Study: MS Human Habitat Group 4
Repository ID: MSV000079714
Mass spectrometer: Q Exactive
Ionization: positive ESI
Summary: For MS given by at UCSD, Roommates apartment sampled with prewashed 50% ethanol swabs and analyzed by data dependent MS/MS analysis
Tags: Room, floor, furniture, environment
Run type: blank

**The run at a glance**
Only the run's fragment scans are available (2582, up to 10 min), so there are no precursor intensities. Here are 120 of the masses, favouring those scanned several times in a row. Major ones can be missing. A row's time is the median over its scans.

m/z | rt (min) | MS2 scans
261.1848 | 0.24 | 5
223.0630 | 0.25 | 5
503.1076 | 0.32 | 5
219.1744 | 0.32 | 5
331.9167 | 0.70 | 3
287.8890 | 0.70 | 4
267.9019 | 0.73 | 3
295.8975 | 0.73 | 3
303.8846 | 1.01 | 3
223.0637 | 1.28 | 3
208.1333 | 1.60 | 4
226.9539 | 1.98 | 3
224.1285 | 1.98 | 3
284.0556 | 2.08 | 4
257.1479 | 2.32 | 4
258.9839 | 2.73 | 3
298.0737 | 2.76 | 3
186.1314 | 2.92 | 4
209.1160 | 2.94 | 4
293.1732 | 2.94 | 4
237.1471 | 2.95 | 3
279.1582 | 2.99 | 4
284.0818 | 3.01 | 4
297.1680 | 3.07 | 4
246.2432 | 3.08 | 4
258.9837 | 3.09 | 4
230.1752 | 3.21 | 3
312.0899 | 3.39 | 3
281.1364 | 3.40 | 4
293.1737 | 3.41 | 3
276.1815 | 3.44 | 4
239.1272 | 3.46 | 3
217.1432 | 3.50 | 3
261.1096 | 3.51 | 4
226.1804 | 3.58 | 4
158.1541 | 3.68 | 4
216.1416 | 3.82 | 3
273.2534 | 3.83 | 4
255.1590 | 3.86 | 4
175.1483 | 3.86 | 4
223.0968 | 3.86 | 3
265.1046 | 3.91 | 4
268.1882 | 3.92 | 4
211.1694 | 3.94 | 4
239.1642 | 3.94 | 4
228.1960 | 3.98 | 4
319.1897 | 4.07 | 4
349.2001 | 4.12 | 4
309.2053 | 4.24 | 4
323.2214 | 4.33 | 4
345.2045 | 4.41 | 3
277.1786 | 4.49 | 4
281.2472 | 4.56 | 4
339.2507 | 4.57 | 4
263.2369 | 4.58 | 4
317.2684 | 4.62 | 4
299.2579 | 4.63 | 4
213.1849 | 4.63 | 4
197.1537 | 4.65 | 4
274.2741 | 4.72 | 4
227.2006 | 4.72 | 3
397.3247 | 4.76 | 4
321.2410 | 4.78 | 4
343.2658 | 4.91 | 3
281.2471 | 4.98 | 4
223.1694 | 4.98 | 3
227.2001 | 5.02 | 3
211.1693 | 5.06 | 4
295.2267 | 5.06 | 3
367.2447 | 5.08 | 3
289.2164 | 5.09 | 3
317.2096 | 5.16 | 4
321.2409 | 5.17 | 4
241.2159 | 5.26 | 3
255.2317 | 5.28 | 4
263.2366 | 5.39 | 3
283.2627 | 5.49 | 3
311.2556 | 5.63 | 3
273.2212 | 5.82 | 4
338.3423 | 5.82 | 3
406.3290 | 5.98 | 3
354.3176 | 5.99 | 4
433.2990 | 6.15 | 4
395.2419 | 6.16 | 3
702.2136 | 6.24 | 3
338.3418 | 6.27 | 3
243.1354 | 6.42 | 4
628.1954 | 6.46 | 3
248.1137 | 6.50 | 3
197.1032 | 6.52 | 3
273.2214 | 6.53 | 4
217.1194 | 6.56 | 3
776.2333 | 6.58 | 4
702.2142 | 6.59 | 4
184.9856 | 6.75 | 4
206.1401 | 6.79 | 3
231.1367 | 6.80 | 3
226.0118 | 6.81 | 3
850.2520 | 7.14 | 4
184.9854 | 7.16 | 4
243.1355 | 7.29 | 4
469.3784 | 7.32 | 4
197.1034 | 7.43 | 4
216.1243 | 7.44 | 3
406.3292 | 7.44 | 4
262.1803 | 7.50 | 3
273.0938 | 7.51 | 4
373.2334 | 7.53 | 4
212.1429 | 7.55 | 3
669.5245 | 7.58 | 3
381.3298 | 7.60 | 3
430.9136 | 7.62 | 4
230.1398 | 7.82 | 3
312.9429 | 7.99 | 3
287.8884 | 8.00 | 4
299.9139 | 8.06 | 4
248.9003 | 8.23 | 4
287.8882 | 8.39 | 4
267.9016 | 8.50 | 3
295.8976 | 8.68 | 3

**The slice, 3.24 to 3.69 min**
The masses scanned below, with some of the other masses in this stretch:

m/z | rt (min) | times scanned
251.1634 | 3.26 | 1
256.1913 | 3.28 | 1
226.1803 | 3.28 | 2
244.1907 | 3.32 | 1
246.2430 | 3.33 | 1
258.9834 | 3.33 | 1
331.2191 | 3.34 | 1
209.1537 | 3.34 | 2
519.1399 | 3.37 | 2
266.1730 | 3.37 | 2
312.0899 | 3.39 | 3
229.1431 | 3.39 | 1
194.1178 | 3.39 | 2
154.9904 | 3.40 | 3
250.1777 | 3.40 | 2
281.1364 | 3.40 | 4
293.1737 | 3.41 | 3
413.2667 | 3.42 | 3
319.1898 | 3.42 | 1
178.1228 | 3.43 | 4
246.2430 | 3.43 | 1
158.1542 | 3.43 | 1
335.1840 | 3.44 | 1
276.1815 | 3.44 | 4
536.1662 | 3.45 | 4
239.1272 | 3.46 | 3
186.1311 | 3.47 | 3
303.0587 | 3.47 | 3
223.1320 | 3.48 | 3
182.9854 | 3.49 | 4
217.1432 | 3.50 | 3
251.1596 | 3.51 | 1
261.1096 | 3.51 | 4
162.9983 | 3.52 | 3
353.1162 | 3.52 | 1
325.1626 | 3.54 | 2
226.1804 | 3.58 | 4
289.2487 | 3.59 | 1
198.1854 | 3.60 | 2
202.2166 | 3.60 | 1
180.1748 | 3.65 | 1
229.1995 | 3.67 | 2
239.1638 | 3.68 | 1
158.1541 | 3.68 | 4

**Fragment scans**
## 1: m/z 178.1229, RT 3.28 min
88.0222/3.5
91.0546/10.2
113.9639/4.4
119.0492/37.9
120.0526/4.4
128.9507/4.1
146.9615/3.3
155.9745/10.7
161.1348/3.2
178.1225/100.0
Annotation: Composition C11H16NO+; not identified further.
Fragment ions: 178.1225 C11H16NO+ precursor | 119.0492 C8H7O+ (C3H9N lost) | 91.0546 C7H7+ (C4H9NO lost)

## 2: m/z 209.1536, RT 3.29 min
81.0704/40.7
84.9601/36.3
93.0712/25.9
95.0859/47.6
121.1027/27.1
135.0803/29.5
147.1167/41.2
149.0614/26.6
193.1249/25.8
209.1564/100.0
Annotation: Fragments with one fitting formula: 147.1167 C11H15+, 95.0859 C7H11+, 81.0704 C6H9+.

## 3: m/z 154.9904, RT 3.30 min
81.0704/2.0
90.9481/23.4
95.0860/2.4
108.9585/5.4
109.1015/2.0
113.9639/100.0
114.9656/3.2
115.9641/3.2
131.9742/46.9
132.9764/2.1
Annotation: Reads as inorganic or metal-containing ion.

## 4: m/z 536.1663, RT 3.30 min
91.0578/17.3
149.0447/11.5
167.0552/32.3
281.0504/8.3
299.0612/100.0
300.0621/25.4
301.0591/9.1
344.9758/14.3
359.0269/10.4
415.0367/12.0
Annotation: Reads as siloxane background ion.

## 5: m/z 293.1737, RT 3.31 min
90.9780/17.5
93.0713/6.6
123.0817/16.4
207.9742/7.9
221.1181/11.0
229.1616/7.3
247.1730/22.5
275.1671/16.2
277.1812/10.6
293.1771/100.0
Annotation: Composition C17H25O4+; not identified further.

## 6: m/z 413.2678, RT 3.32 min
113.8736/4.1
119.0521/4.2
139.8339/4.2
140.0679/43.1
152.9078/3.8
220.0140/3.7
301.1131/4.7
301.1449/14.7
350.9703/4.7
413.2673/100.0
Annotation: Best ion formula, uncertain: C24H38NaO4+. A better scan would help confirm this.

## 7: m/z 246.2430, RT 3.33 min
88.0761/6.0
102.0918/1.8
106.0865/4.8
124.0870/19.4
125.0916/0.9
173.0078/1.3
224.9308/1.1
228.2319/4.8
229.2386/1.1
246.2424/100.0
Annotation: Composition C14H32NO2+; not identified further.

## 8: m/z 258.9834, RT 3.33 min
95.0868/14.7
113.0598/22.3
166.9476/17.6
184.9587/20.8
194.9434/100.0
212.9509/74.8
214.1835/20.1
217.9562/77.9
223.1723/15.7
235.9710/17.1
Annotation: Reads as inorganic or metal-containing ion.

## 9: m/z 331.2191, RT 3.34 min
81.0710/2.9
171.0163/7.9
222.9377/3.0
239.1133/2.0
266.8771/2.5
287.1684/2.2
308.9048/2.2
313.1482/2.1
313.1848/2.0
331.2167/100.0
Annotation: Unknown.

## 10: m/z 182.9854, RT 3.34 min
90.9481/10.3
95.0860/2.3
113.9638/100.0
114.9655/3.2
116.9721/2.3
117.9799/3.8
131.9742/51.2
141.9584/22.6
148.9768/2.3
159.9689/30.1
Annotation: Reads as inorganic or metal-containing ion.

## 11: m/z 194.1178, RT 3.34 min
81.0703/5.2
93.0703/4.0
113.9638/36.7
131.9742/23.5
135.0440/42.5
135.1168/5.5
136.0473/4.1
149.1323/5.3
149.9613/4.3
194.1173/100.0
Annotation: Best ion formula, uncertain: C11H16NO2+.

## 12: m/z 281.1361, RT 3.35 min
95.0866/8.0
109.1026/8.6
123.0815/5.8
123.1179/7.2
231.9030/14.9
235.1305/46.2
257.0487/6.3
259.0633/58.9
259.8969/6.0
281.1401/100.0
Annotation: Neutral losses: CH2O2 to 235.1305. Fragments with one fitting formula: 123.1179 C9H15+, 123.0815 C8H11O+.

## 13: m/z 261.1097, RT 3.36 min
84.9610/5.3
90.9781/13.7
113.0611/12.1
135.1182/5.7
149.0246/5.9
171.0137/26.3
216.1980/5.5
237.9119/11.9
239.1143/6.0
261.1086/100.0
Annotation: Best ion formula, uncertain: C13H18NaO4+.

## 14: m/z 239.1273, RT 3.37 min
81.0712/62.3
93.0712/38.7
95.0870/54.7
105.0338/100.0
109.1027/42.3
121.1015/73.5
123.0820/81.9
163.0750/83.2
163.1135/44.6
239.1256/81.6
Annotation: Best ion formula, uncertain: C13H19O4+.

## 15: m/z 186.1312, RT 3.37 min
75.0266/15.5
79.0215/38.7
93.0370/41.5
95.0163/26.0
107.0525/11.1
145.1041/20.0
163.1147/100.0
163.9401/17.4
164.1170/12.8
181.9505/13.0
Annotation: Not annotated.

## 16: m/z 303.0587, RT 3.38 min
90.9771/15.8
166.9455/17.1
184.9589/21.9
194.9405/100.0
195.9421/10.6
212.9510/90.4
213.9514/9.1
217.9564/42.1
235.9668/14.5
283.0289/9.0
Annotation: Reads as inorganic or metal-containing ion.

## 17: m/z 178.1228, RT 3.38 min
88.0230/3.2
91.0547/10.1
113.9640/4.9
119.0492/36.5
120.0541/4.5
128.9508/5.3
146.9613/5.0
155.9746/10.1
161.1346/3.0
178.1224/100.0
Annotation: Composition C11H16NO+; not identified further.
Fragment ions: 178.1224 C11H16NO+ precursor | 119.0492 C8H7O+ (C3H9N lost) | 91.0547 C7H7+ (C4H9NO lost)

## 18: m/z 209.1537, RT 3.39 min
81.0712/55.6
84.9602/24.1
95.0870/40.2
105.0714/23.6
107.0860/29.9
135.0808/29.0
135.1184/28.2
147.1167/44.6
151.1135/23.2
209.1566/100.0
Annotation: Fragments with one fitting formula: 147.1167 C11H15+, 135.0808 C9H11O+, 107.0860 C8H11+.

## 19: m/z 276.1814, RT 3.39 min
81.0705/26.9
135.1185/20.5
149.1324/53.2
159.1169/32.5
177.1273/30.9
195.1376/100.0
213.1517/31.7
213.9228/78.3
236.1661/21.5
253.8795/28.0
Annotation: Fragments with one fitting formula: 81.0705 C6H9+.

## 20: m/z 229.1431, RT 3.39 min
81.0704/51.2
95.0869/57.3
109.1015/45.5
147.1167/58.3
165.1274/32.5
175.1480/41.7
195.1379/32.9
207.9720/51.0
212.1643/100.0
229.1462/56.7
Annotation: Neutral losses: CH2O2 + H2O to 165.1274. Fragments with one fitting formula: 109.1015 C8H13+, 81.0704 C6H9+.

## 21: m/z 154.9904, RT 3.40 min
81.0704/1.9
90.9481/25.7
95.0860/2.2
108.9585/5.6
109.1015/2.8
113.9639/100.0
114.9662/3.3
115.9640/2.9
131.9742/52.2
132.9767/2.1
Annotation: Reads as inorganic or metal-containing ion.

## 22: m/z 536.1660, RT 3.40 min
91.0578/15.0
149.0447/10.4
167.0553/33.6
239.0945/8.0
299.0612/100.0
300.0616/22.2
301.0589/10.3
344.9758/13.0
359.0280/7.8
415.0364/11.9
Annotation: Reads as siloxane background ion.

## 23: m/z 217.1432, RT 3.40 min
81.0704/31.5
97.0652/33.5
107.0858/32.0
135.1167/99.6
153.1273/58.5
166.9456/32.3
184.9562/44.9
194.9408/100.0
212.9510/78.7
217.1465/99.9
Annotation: Neutral losses: CH2O2 + H2O to 153.1273. Fragments with one fitting formula: 97.0652 C6H9O+, 81.0704 C6H9+.

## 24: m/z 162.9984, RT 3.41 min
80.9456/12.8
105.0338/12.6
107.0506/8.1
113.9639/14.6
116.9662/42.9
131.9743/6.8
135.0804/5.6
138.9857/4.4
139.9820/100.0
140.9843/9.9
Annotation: Reads as inorganic or metal-containing ion.

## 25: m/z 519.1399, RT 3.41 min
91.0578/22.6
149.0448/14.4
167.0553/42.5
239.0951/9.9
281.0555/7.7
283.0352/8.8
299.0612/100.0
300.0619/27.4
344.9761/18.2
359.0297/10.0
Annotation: Reads as siloxane background ion.

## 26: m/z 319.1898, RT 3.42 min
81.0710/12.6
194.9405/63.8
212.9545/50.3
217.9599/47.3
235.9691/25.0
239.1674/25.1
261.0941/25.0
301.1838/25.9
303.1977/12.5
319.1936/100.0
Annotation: Unassigned.

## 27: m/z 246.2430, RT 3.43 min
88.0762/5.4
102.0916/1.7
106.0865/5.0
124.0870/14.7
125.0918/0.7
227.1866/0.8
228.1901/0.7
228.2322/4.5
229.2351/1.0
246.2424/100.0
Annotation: Composition C14H32NO2+; not identified further. Likely class: Fatty Acyls.
Fragment ions: 246.2424 C14H32NO2+ precursor | 228.2322 C14H30NO+ (H2O lost)

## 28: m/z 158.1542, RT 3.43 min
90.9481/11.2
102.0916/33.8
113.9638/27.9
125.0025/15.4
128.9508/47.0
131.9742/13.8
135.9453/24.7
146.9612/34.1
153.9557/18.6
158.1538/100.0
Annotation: Best ion formula, uncertain: C9H20NO+. Some main peaks are unassigned, so the spectrum may be mixed.

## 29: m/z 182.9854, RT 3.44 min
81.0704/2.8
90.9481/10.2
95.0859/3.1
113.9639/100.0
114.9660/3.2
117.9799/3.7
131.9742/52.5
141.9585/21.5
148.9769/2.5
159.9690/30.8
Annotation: Reads as inorganic or metal-containing ion.

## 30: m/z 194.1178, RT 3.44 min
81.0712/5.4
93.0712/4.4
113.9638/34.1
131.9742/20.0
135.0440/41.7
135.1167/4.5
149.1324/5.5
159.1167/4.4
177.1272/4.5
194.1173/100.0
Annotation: Composition C11H16NO2+; not identified further. A better scan would help confirm this.

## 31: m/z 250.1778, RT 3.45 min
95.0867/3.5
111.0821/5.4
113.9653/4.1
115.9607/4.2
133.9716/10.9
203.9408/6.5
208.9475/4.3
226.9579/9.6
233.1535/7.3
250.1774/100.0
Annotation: No annotation.

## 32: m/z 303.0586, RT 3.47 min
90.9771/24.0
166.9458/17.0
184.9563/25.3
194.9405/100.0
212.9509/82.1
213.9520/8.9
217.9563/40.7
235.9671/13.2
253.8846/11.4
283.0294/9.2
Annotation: Reads as inorganic or metal-containing ion.

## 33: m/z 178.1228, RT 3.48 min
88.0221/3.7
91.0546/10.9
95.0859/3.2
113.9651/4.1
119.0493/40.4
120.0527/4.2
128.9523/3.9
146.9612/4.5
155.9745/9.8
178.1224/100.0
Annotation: Composition C11H16NO+; not identified further.
Fragment ions: 178.1224 C11H16NO+ precursor | 119.0493 C8H7O+ (C3H9N lost) | 95.0859 C7H11+ (C4H5NO lost) | 91.0546 C7H7+ (C4H9NO lost)

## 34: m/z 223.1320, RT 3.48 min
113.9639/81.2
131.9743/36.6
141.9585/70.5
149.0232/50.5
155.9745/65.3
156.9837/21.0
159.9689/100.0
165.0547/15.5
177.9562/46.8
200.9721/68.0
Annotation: No annotation.

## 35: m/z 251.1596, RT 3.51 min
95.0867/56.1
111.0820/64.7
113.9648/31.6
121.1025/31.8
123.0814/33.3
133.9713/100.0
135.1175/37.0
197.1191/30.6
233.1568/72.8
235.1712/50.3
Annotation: Fragments with one fitting formula: 135.1175 C10H15+.

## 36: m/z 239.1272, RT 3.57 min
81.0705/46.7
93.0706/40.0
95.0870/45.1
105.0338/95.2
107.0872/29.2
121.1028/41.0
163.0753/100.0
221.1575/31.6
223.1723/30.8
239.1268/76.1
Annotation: Best ion formula, uncertain: C13H19O4+.

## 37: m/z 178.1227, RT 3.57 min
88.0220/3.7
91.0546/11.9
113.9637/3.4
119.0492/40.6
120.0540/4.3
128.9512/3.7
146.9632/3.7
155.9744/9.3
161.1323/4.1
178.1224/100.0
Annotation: Composition C11H16NO+; not identified further.
Fragment ions: 178.1224 C11H16NO+ precursor | 119.0492 C8H7O+ (C3H9N lost) | 91.0546 C7H7+ (C4H9NO lost)

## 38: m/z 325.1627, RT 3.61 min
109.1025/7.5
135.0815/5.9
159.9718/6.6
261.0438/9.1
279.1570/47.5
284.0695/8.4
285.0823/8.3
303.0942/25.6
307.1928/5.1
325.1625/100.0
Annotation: Neutral losses: CH2O2 to 279.1570. Fragments with one fitting formula: 135.0815 C9H11O+.

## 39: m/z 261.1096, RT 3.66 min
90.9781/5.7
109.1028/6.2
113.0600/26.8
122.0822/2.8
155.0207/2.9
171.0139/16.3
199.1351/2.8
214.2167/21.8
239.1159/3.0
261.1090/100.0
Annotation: Best ion formula, uncertain: C13H18NaO4+.

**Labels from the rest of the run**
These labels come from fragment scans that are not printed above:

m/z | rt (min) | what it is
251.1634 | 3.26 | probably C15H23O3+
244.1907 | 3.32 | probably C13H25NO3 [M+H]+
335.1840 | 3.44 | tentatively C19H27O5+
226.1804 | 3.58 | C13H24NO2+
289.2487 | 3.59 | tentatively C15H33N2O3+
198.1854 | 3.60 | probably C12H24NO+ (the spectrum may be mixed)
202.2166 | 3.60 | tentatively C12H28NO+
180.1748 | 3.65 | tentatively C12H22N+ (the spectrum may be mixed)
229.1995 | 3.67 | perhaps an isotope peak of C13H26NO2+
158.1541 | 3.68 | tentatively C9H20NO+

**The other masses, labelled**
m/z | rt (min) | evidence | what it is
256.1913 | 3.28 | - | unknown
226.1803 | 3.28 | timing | probably [M+H-H2O]+ of the molecule that gives 244.1907 (C13H25NO3)
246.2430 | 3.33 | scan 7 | probably C14H32NO2+
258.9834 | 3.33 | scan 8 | probably an inorganic or metal-containing ion
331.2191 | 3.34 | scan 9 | unknown
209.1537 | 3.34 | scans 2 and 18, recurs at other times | unknown (perhaps background, or a peak's tail)
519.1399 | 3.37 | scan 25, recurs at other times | probably a siloxane background ion (perhaps background, or a peak's tail)
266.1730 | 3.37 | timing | probably [M+Na]+ of the molecule that gives 244.1907 (C13H25NO3)
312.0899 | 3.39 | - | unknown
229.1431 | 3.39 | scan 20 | unknown
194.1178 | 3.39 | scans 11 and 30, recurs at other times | tentatively C11H16NO2+ (perhaps background, or a peak's tail)
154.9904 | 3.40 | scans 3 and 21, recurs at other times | probably an inorganic or metal-containing ion (perhaps background, or a peak's tail)
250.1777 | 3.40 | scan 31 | unknown
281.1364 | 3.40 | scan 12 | unknown
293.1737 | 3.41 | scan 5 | probably C17H25O4+
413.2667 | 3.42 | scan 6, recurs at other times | tentatively C24H38NaO4+ (perhaps background, or a peak's tail)
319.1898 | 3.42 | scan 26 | unknown
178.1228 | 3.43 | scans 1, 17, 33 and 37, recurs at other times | C11H16NO+ (perhaps background, or a peak's tail)
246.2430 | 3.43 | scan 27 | C14H32NO2+
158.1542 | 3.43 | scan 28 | tentatively C9H20NO+ (the spectrum may be mixed)
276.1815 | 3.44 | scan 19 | unknown
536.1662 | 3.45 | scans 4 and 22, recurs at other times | probably a siloxane background ion (perhaps background, or a peak's tail)
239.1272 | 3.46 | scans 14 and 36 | tentatively C13H19O4+
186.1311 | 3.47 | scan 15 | unknown
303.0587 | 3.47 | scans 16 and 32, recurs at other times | probably an inorganic or metal-containing ion (perhaps background, or a peak's tail)
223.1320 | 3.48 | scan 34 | unknown
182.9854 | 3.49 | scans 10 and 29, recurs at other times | probably an inorganic or metal-containing ion (perhaps background, or a peak's tail)
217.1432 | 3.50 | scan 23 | unknown
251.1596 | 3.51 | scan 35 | unknown
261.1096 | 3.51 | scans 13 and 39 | tentatively C13H18NaO4+
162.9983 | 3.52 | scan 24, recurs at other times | probably an inorganic or metal-containing ion (perhaps background, or a peak's tail)
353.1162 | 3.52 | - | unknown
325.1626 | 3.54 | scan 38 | unknown
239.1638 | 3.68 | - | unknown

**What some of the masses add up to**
- At 3.32 min, 3 masses probably come from one molecule, C13H25NO3: 244.1907 [M+H]+, 266.1730 [M+Na]+ and 226.1803 [M+H-H2O]+.